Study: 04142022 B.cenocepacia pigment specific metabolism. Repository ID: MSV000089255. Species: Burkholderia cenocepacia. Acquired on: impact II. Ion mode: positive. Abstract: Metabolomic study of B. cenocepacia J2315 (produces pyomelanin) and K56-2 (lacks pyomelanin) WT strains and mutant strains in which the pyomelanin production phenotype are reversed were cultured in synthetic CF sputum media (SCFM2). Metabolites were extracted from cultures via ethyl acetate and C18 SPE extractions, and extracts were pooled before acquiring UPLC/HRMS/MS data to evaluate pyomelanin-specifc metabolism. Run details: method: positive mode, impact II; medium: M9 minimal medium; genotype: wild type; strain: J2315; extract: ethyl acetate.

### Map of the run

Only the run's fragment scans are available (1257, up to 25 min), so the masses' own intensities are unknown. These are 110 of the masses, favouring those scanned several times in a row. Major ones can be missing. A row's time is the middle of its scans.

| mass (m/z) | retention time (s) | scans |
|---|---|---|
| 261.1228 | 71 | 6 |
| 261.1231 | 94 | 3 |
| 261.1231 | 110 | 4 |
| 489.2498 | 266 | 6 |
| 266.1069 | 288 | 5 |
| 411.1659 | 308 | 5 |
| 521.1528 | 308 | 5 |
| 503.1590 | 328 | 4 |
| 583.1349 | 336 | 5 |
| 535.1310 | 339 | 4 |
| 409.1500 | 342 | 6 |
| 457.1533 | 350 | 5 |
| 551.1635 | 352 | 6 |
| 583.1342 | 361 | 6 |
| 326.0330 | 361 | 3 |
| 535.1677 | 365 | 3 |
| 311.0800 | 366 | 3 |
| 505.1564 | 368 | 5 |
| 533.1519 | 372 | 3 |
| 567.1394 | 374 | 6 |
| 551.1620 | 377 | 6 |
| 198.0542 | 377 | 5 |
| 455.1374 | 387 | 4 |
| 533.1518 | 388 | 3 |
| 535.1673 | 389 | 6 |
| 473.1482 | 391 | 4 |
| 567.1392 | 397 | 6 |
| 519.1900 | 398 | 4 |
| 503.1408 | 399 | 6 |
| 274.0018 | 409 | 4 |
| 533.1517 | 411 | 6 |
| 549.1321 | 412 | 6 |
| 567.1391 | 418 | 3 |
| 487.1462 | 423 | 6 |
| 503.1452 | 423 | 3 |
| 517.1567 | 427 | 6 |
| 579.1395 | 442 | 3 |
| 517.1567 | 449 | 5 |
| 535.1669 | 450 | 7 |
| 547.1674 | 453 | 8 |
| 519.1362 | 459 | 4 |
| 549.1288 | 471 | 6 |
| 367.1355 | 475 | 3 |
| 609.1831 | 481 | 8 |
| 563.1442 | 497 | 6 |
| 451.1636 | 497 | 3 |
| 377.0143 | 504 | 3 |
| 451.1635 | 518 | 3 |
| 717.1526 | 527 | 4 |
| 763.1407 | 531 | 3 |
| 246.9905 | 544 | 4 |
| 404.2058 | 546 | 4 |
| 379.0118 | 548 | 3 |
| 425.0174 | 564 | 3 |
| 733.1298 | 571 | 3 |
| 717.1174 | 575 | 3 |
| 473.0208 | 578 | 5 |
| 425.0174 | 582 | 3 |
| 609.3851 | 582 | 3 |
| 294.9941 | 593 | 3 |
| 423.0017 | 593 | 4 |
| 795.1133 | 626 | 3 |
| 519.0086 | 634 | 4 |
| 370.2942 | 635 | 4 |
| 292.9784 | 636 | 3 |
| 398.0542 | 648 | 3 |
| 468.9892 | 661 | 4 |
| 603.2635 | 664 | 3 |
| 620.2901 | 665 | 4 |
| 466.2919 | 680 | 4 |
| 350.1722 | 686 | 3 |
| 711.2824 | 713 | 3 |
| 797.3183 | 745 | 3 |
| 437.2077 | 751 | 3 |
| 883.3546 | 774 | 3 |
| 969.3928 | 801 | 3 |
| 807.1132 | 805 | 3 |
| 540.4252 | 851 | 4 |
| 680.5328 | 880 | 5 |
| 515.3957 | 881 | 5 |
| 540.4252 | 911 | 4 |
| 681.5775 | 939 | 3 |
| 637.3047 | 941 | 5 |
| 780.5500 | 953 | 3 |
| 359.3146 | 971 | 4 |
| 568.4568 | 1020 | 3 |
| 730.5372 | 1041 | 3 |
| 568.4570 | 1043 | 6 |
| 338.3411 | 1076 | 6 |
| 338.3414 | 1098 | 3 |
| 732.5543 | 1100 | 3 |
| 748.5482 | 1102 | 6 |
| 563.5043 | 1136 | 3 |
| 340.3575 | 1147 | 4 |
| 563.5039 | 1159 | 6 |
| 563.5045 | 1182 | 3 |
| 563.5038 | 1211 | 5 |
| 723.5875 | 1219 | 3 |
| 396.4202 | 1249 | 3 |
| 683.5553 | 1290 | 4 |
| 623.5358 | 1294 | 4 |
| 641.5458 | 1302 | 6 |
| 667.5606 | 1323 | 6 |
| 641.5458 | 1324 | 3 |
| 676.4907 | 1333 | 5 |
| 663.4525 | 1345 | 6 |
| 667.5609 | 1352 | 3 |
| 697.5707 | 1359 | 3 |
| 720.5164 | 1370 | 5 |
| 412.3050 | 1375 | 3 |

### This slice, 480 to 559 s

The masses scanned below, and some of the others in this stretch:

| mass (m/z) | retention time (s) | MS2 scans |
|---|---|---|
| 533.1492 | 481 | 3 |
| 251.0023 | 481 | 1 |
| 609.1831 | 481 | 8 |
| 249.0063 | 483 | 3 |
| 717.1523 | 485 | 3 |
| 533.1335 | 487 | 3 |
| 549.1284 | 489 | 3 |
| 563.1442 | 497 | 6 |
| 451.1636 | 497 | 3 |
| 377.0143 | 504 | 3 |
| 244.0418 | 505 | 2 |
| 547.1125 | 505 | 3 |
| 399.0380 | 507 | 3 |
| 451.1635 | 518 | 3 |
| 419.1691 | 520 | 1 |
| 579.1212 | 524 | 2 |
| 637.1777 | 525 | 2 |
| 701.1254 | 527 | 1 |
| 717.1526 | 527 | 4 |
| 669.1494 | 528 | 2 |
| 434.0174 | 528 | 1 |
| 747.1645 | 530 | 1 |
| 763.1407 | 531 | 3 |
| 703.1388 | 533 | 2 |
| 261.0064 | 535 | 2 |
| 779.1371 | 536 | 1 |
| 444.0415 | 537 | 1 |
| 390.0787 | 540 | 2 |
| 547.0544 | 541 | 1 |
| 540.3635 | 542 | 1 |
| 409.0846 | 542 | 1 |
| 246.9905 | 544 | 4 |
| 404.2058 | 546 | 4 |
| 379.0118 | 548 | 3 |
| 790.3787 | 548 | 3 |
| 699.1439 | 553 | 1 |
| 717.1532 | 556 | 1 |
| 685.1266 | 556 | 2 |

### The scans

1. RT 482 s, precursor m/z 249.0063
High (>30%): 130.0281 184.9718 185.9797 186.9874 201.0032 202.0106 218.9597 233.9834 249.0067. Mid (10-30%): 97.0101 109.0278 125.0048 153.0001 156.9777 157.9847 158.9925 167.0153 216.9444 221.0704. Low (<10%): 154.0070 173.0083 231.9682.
Likely formula C9H12O2S3 ([M+H]+, ion C9H13O2S3+). Class: Phenols.

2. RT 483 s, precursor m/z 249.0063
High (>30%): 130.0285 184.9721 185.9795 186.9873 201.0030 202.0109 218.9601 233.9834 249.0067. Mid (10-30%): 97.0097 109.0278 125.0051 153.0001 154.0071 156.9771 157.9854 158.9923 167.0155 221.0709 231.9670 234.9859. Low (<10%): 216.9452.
Likely formula C9H12O2S3 ([M+H]+, ion C9H13O2S3+). Class: Phenols.

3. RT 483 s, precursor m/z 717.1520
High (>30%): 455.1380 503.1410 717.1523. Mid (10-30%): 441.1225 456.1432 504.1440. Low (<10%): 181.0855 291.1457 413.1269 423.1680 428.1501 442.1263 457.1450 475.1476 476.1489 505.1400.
Ranked ion formulas (unconfirmed): C29H34ClN2O17+, score 0.11.

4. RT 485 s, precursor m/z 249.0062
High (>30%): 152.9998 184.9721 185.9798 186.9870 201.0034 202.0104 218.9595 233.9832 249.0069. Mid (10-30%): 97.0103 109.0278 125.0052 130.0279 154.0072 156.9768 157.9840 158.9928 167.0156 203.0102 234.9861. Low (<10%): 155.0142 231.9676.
Likely formula C9H12O2S3 ([M+H]+, ion C9H13O2S3+). Class: Phenols.

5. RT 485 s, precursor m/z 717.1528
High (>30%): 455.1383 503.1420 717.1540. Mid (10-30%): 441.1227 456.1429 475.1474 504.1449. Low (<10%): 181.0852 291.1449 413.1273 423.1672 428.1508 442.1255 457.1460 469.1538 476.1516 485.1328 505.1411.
Ranked ion formulas (unconfirmed): C29H34ClN2O17+, score 0.11.

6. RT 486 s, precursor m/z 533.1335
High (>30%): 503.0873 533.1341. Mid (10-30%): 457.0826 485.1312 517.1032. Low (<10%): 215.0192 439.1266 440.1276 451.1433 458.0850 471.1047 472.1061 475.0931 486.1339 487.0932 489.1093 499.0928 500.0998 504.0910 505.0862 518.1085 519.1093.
Losses from the precursor: CH4S to 485.1312. Ranked ion formulas (unconfirmed): C31H21N2O7+, score 0.15.

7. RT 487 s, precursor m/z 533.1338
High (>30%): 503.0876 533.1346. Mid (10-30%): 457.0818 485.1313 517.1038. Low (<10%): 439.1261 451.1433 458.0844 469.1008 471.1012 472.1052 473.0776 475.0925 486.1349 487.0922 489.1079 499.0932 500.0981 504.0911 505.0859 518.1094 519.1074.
Losses from the precursor: CH4S to 485.1313. Ranked ion formulas (unconfirmed): C31H21N2O7+, score 0.10.

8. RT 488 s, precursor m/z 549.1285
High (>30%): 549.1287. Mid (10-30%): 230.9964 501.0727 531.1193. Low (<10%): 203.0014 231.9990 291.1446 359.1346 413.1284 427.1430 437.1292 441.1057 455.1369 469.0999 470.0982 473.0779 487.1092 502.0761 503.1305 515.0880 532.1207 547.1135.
Losses from the precursor: H2O to 531.1193. Ranked ion formulas (unconfirmed): C22H31O12P2+, score 0.63. Top candidate: [M+H]+ of C22H30O12P2.

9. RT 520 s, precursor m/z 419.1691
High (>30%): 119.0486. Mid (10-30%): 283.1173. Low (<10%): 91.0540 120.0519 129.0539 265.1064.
Likely formula C22H26O8 ([M+H]+, ion C22H27O8+). Class: Benzene and substituted derivatives.

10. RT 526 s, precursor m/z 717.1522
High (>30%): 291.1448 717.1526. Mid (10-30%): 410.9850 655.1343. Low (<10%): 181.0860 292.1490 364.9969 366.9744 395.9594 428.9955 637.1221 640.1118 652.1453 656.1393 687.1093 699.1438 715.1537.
Losses from the precursor: H2O to 699.1438. Ranked ion formulas (unconfirmed): C29H34ClN2O17+, score 0.11.

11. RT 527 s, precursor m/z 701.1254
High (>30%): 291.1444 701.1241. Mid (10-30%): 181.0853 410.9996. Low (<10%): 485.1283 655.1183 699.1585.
Losses from the precursor: CH2O2 to 655.1183. Ranked ion formulas (unconfirmed): C33H30ClO15+, score 0.09.

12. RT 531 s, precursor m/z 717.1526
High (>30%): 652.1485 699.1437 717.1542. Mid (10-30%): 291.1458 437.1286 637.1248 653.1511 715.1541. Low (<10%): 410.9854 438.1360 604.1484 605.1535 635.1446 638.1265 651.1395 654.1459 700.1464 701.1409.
Losses from the precursor: H2O to 699.1437. Ranked ion formulas (unconfirmed): C29H34ClN2O17+, score 0.11.

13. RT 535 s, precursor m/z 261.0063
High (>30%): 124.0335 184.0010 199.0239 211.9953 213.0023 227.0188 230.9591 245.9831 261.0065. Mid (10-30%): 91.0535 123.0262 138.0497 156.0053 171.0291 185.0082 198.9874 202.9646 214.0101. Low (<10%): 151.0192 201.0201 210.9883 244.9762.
Likely formula C10H12O2S3 ([M+H]+, ion C10H13O2S3+). Class: Organooxygen compounds.

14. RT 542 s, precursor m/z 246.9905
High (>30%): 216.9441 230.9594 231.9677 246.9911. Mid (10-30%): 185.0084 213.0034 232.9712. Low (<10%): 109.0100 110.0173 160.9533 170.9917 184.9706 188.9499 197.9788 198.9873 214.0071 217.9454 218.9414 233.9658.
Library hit: CSC1=CC(=O)C(SC)=C(SC)C1=O; C9H10O2S3; [M+H]+. Compound class: Organic oxygen compounds / Organooxygen compounds.

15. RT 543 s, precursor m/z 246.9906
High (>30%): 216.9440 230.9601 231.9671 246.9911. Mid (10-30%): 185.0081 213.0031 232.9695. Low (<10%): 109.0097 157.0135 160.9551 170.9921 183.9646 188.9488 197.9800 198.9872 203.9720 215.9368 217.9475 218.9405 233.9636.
C9H10O2S3, [M+H]+, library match (level 2). SMILES CSC1=CC(=O)C(SC)=C(SC)C1=O. Belongs to Organic oxygen compounds > Organooxygen compounds.

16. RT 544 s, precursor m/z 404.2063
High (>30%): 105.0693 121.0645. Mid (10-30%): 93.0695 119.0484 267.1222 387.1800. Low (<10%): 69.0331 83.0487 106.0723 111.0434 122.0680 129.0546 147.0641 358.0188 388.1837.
Likely formula C22H26O6 ([M+NH4]+, ion C22H30NO6+).
Ranked candidates for C22H26O6 [M+NH4]+: 0.47 Cc1ccc(C2OC3COC(c4ccc(C)cc4)OC3C(C(O)CO)O2)cc1; 0.09 Cc1ccc(C2OCC(C(O)C(O)C3COC(c4ccc(C)cc4)O3)O2)cc1; 0.04 Cc1ccccc1C1OC2COC(c3ccccc3C)OC2C(C(O)CO)O1; 0.03 Cc1ccc(C2OCC(C3OC(c4ccc(C)cc4)OC3C(O)CO)O2)cc1; 0.37 something else

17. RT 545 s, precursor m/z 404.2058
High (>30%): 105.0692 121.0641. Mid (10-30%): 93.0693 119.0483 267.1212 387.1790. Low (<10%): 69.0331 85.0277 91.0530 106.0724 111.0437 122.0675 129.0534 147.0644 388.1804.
Ion formula C22H30NO6+; adduct and structure open.

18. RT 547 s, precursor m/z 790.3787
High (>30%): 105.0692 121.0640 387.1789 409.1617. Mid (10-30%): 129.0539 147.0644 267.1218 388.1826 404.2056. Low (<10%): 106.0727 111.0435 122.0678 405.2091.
Elutes with scan 16, and the two masses fit one molecule, C22H26O6, as [M+NH4]+ there and [2M+NH4]+ here. That would make the ion C44H56NO12+.

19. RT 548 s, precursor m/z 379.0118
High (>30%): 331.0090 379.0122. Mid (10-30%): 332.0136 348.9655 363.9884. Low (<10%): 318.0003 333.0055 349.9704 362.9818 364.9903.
Losses from the precursor: CH4S to 331.0090. Ranked ion formulas (unconfirmed): C16H11O9S+, score 0.52. Top candidate: [M+H]+ of C16H10O9S.

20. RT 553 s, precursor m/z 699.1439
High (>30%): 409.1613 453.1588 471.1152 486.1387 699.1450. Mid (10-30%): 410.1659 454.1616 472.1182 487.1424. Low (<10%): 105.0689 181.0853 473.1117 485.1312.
Ranked ion formulas (unconfirmed): C33H32O15P+, score 0.09.

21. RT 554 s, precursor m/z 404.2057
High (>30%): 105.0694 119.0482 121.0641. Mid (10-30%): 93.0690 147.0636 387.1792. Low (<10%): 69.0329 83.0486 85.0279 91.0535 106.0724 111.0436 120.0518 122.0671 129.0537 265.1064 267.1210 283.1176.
Likely formula C22H26O6 ([M+NH4]+, ion C22H30NO6+).
Ranked candidates for C22H26O6 [M+NH4]+: 0.44 Cc1ccc(C2OC3COC(c4ccc(C)cc4)OC3C(C(O)CO)O2)cc1; 0.07 Cc1ccc(C2OCC(C(O)C(O)C3COC(c4ccc(C)cc4)O3)O2)cc1; 0.04 Cc1ccc(C2OCC(C3OC(c4ccc(C)cc4)OC3C(O)CO)O2)cc1; 0.03 Cc1cccc(C2OC3COC(c4cccc(C)c4)OC3C(C(O)CO)O2)c1; 0.42 something else

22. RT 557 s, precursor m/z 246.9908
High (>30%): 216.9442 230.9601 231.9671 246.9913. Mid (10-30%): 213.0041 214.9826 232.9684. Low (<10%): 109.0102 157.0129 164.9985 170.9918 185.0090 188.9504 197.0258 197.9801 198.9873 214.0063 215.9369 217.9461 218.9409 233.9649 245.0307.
[M+H]+ of C9H10O2S3; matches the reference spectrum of CSC1=CC(=O)C(SC)=C(SC)C1=O. (Organooxygen compounds)

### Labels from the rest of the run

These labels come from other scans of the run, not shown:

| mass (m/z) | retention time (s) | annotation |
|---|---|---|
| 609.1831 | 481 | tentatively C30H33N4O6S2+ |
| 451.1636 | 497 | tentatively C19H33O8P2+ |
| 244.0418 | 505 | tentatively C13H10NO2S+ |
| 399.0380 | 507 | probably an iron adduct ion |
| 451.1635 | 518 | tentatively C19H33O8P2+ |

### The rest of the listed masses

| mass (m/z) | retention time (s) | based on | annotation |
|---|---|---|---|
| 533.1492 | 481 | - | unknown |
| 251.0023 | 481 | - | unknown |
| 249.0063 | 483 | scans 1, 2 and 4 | probably C9H12O2S3 [M+H]+ |
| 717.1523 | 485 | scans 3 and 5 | unknown |
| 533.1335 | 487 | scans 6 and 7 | unknown |
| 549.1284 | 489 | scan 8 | unknown |
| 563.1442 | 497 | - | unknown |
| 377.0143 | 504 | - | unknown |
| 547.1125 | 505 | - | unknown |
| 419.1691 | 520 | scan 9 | probably C22H26O8 [M+H]+ |
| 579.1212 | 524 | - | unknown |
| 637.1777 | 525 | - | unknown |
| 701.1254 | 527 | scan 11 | unknown |
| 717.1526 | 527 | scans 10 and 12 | unknown |
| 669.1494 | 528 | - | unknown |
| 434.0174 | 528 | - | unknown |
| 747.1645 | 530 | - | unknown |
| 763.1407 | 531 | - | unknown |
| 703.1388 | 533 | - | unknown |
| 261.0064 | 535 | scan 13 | probably C10H12O2S3 [M+H]+ |
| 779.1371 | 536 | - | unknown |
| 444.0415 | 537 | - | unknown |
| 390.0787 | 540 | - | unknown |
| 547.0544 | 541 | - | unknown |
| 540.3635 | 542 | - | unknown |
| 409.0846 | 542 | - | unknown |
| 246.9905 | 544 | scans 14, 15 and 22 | putatively CSC1=CC(=O)C(SC)=C(SC)C1=O, C9H10O2S3 [M+H]+ |
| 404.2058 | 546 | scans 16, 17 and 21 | probably C22H26O6 [M+NH4]+ |
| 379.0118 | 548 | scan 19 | unknown |
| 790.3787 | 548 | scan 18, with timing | probably [2M+NH4]+ of the molecule that gives 404.2058 (C22H26O6) |
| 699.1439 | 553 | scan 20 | unknown |
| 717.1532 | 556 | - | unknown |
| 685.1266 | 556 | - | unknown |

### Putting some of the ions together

- At 546 s, 2 masses probably come from one molecule, C22H26O6: 404.2058 [M+NH4]+ and 790.3787 [2M+NH4]+.